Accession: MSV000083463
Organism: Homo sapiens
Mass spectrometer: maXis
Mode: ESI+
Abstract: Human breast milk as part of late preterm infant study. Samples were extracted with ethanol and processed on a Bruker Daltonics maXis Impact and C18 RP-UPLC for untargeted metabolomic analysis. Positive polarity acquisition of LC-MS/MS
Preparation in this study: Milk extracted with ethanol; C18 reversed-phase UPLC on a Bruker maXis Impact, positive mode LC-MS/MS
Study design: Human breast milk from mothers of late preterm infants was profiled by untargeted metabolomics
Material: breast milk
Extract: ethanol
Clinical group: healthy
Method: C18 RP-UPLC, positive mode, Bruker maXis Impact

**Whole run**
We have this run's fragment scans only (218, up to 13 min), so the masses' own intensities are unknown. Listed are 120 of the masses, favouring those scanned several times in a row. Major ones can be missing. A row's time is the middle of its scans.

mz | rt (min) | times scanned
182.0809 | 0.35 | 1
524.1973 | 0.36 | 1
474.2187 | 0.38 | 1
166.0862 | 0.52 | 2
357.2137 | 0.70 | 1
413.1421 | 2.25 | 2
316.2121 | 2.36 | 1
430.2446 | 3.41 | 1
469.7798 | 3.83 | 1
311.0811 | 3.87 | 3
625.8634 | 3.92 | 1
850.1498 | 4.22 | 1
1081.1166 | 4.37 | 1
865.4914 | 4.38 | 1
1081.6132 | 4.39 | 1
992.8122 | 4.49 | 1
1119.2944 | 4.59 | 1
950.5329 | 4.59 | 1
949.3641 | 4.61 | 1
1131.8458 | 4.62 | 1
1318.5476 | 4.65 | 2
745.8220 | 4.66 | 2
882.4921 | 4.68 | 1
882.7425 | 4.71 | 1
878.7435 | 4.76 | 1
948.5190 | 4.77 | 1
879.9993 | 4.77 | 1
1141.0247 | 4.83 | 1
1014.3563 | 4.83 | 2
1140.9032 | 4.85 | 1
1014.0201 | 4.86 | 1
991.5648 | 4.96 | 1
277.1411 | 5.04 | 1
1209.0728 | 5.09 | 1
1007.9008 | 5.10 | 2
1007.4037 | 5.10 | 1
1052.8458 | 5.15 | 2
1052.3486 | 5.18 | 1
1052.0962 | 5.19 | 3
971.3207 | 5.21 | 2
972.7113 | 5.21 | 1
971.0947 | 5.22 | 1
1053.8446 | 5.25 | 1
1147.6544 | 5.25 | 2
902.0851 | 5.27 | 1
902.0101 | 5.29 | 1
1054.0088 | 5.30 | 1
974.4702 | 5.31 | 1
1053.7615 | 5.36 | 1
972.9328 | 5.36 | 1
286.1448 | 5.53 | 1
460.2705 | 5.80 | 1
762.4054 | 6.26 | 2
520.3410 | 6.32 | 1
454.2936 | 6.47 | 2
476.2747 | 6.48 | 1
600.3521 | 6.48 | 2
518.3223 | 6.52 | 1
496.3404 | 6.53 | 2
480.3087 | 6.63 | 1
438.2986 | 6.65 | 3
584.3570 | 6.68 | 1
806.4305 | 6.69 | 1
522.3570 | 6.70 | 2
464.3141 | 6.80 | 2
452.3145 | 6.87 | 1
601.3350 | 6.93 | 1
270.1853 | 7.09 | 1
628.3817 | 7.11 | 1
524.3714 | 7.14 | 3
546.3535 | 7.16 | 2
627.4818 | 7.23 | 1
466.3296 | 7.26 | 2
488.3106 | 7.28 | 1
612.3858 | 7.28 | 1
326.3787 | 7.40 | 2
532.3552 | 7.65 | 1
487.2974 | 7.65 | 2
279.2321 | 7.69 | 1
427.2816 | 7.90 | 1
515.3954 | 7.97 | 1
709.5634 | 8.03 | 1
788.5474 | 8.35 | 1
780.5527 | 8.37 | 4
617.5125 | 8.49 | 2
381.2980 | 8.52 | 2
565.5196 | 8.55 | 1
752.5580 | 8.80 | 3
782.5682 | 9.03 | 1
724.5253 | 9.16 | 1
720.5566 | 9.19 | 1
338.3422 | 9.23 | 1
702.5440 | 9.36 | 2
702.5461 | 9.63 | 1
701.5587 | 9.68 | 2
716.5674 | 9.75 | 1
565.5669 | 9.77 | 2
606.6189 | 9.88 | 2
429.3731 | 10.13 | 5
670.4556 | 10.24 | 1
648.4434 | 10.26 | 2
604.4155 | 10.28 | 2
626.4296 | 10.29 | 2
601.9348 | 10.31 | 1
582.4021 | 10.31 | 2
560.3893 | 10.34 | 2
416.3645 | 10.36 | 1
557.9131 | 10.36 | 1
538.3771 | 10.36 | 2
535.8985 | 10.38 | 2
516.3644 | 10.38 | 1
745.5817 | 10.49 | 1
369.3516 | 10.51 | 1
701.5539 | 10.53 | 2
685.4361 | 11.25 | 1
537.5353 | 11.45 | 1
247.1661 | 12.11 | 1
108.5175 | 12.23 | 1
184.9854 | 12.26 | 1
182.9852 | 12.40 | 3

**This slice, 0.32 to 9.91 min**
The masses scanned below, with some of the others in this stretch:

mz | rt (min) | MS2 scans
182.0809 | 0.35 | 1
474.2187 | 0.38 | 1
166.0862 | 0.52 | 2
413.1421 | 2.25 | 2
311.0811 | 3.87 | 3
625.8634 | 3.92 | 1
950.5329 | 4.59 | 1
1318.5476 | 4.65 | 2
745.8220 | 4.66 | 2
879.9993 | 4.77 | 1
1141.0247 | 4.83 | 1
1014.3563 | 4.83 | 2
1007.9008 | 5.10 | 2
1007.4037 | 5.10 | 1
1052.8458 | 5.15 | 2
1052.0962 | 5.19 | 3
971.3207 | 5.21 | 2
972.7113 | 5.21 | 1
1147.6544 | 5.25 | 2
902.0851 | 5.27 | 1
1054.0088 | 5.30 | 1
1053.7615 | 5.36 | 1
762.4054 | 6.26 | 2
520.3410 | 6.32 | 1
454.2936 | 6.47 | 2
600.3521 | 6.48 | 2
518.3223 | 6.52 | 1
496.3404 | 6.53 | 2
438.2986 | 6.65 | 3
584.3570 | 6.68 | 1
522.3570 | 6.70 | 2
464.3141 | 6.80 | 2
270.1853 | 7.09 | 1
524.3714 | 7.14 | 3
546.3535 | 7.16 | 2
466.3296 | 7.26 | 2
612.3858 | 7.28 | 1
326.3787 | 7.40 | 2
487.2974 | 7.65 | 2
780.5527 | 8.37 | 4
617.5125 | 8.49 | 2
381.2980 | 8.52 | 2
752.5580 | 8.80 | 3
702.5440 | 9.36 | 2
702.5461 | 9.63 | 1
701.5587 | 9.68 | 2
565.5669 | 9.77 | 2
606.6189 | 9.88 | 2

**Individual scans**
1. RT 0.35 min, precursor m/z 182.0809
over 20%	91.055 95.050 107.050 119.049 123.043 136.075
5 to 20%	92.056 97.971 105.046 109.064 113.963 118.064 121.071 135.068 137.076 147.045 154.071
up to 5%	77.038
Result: Level 2: Tyrosine | C9H11NO3 | [M+H]+ | NC(Cc1ccc(O)cc1)C(=O)O.
Fragment ions: m/z 147.045 C9H7O2+ (H2O + NH3 lost); m/z 136.075 C8H10NO+ tyrosine immonium; m/z 123.043 C7H7O2+ (C2H5NO lost); m/z 119.049 C8H7O+ (CH5NO2 lost); m/z 109.064 C7H9O+ (C2H3NO2 lost); m/z 95.050 C6H7O+ (C3H5NO2 lost); m/z 91.055 C7H7+ benzyl/tropylium; m/z 77.038 C6H5+ phenyl

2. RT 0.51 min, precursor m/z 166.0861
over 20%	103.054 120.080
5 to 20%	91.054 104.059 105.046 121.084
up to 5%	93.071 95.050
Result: C9H11NO2, seen as [M+H]+. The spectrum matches Phenylalanine, NC(Cc1ccccc1)C(=O)O (MSI level 2).
Fragment ions: m/z 120.080 C8H10N+ phenylalanine immonium; m/z 103.054 C8H7+ (CH5NO2 lost); m/z 91.054 C7H7+ benzyl/tropylium

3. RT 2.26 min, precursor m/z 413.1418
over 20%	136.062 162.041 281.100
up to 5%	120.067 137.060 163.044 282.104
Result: C15H20N6O8, seen as [M+H]+. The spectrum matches N6-Threonylcarbamoyladenosine, CC(O)C(NC(=O)Nc1ncnc2c1ncn2C1OC(CO)C(O)C1O)C(=O)O (MSI level 2).
Fragment ions: m/z 281.100 C10H13N6O4+; m/z 162.041 C6H4N5O+; m/z 137.060 C8H9O2+; m/z 136.062 C5H6N5+ protonated adenine

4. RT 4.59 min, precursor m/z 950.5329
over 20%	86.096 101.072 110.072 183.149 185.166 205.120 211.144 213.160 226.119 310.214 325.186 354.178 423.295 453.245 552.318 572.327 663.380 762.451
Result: By mass alone: 101.072 C4H9N2O+, 86.096 C5H12N+. No confident formula. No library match.

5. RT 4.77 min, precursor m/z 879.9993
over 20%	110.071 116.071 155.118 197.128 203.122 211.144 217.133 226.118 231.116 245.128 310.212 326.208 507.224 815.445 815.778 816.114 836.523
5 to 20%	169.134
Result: By mass alone: 169.134 C9H17N2O+, 155.118 C8H15N2O+, 116.071 C5H10NO2+, 110.071 C5H8N3+. No confident formula. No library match.

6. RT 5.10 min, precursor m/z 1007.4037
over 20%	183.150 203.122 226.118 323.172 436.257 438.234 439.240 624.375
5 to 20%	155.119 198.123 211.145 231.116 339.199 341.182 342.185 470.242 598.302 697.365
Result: No confident formula. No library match.

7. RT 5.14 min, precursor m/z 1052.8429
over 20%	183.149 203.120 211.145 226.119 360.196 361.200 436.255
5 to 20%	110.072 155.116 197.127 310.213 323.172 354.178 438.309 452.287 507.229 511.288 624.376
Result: No confident formula. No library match.

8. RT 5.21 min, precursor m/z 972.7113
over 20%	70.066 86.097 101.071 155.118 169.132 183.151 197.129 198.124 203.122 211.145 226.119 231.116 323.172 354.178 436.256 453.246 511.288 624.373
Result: By mass alone: 155.118 C8H15N2O+, 101.071 C4H9N2O+, 86.097 C5H12N+. No confident formula. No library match.

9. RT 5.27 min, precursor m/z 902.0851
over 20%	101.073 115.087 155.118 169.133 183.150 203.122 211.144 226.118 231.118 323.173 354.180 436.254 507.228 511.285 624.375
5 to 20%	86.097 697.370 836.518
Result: By mass alone: 169.133 C9H17N2O+, 155.118 C8H15N2O+, 115.087 C5H11N2O+, 86.097 C5H12N+. No confident formula. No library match.

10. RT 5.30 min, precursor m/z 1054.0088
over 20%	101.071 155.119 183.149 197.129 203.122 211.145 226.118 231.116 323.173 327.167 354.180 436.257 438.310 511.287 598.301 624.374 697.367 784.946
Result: By mass alone: 101.071 C4H9N2O+. No confident formula. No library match.

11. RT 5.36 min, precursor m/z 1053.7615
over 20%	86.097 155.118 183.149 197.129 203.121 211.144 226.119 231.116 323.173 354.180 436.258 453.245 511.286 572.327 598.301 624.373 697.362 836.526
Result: By mass alone: 155.118 C8H15N2O+, 86.097 C5H12N+. No confident formula. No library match.

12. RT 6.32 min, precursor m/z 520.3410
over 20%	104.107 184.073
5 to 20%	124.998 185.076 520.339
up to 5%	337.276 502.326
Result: Fragments are those of a lysophosphatidylcholine. Mass fits LPC 18:2, C26H50NO7P, as [M+H]+.
Fragment ions: m/z 520.339 C26H51NO7P+ precursor; m/z 184.073 C5H15NO4P+; m/z 104.107 C5H14NO+

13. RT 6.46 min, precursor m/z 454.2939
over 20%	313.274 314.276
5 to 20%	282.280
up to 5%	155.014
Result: lysophosphatidylethanolamine; LPE 16:0; C21H44NO7P; [M+H]+.
Fragment ions: m/z 313.274 C19H37O3+

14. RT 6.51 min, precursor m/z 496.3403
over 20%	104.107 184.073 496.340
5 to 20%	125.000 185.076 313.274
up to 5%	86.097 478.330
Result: [M+H]+ of LPC 16:0, C24H50NO7P (rule-based lipid annotation).
Fragment ions: m/z 496.340 C24H51NO7P+ precursor; m/z 313.274 C19H37O3+; m/z 184.073 C5H15NO4P+; m/z 125.000 C2H6O4P+; m/z 104.107 C5H14NO+

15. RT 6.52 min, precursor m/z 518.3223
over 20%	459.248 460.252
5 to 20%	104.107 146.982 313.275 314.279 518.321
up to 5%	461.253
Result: Comes out with scan 14, and together they fit one molecule, C24H50NO7P, as [M+H]+ there and [M+Na]+ here. [M+Na]+ of C24H50NO7P. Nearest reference: LPC 16:0; the fit is partial. Class: lysophosphatidylcholine.
Fragment ions: m/z 518.321 C24H50NNaO7P+ precursor; m/z 459.248 C21H41NaO7P+ (C3H9N lost); m/z 313.275 C19H37O3+; m/z 146.982 C2H5NaO4P+; m/z 104.107 C5H14NO+

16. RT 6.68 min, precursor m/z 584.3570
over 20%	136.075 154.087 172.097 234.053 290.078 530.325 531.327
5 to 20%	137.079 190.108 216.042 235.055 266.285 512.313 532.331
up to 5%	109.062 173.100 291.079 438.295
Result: Neutral losses: 3 H2O to 530.325. By mass alone: 172.097 C8H14NO3+. No confident formula. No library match.

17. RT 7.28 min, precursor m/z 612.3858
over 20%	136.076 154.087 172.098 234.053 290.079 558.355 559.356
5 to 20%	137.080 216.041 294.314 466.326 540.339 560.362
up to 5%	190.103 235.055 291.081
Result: Neutral losses: 3 H2O to 558.355. By mass alone: 136.076 C8H10NO+. No confident formula. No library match.

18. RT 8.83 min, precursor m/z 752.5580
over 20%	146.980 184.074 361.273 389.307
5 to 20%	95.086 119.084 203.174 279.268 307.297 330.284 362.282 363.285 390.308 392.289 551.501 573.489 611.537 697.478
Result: Ion formula probably C43H79NO7P+. This scan alone may not settle the call.
Fragment ions: m/z 573.489 C37H65O4+; m/z 389.307 C25H41O3+; m/z 362.282 C19H41NO3P+; m/z 361.273 C23H37O3+; m/z 279.268 C19H35O+; m/z 184.074 C5H15NO4P+; m/z 95.086 C7H11+

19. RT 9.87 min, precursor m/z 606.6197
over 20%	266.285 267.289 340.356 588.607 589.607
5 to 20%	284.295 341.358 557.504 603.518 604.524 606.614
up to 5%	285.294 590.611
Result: Ion C40H80NO2+, likely [M+H]+ of C40H79NO2; structure open.
Fragment ions: m/z 606.614 C40H80NO2+ precursor; m/z 588.607 C40H78NO+ (H2O lost); m/z 340.356 C22H46NO+; m/z 284.295 C18H38NO+; m/z 266.285 C18H36N+

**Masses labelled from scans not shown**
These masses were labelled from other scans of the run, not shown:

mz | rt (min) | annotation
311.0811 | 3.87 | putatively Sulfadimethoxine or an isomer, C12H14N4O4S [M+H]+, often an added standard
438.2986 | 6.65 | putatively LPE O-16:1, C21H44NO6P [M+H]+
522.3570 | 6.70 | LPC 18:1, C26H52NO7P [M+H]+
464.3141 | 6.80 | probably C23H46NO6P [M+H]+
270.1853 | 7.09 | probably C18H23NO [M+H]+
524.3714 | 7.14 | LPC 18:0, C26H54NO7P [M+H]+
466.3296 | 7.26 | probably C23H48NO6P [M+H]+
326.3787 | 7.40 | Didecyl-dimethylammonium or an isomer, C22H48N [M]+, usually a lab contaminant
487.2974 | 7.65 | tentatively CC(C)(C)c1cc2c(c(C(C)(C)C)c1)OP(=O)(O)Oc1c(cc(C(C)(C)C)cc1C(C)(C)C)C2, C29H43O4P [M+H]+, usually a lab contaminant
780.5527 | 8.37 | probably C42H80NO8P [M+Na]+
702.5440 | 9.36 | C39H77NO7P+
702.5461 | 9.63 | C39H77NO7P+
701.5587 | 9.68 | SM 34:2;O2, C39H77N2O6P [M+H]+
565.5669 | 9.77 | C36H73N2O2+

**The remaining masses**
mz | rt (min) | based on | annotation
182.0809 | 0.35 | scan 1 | putatively Tyrosine, C9H11NO3 [M+H]+
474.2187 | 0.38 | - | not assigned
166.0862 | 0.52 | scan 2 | putatively Phenylalanine, C9H11NO2 [M+H]+
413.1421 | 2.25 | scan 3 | putatively N6-Threonylcarbamoyladenosine, C15H20N6O8 [M+H]+
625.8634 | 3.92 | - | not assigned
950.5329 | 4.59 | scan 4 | not assigned
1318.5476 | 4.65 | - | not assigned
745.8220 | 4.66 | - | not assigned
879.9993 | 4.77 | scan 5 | not assigned
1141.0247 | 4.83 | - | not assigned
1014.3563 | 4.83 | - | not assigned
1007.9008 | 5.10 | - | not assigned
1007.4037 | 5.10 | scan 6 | not assigned
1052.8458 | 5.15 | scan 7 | not assigned
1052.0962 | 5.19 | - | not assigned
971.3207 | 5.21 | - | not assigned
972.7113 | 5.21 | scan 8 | not assigned
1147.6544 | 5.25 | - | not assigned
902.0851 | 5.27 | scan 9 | not assigned
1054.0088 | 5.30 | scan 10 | not assigned
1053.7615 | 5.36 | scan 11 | not assigned
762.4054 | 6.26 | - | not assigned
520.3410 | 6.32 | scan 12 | LPC 18:2, C26H50NO7P [M+H]+
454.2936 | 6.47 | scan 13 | LPE 16:0, C21H44NO7P [M+H]+
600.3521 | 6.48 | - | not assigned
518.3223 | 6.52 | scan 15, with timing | probably [M+Na]+ of the molecule that gives 496.3404 (LPC 16:0)
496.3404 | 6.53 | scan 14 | LPC 16:0, C24H50NO7P [M+H]+
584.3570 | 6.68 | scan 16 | not assigned
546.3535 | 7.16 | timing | probably [M+Na]+ of the molecule that gives 524.3714 (LPC 18:0)
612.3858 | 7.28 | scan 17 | not assigned
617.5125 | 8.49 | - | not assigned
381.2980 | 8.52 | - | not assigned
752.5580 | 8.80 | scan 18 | tentatively C43H79NO7P+
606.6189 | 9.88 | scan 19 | probably C40H79NO2 [M+H]+

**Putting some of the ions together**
- At 6.53 min, 2 masses probably come from one molecule, LPC 16:0 (C24H50NO7P): 496.3404 [M+H]+ and 518.3223 [M+Na]+.
- At 7.14 min, 2 masses probably come from one molecule, LPC 18:0 (C26H54NO7P): 524.3714 [M+H]+ and 546.3535 [M+Na]+.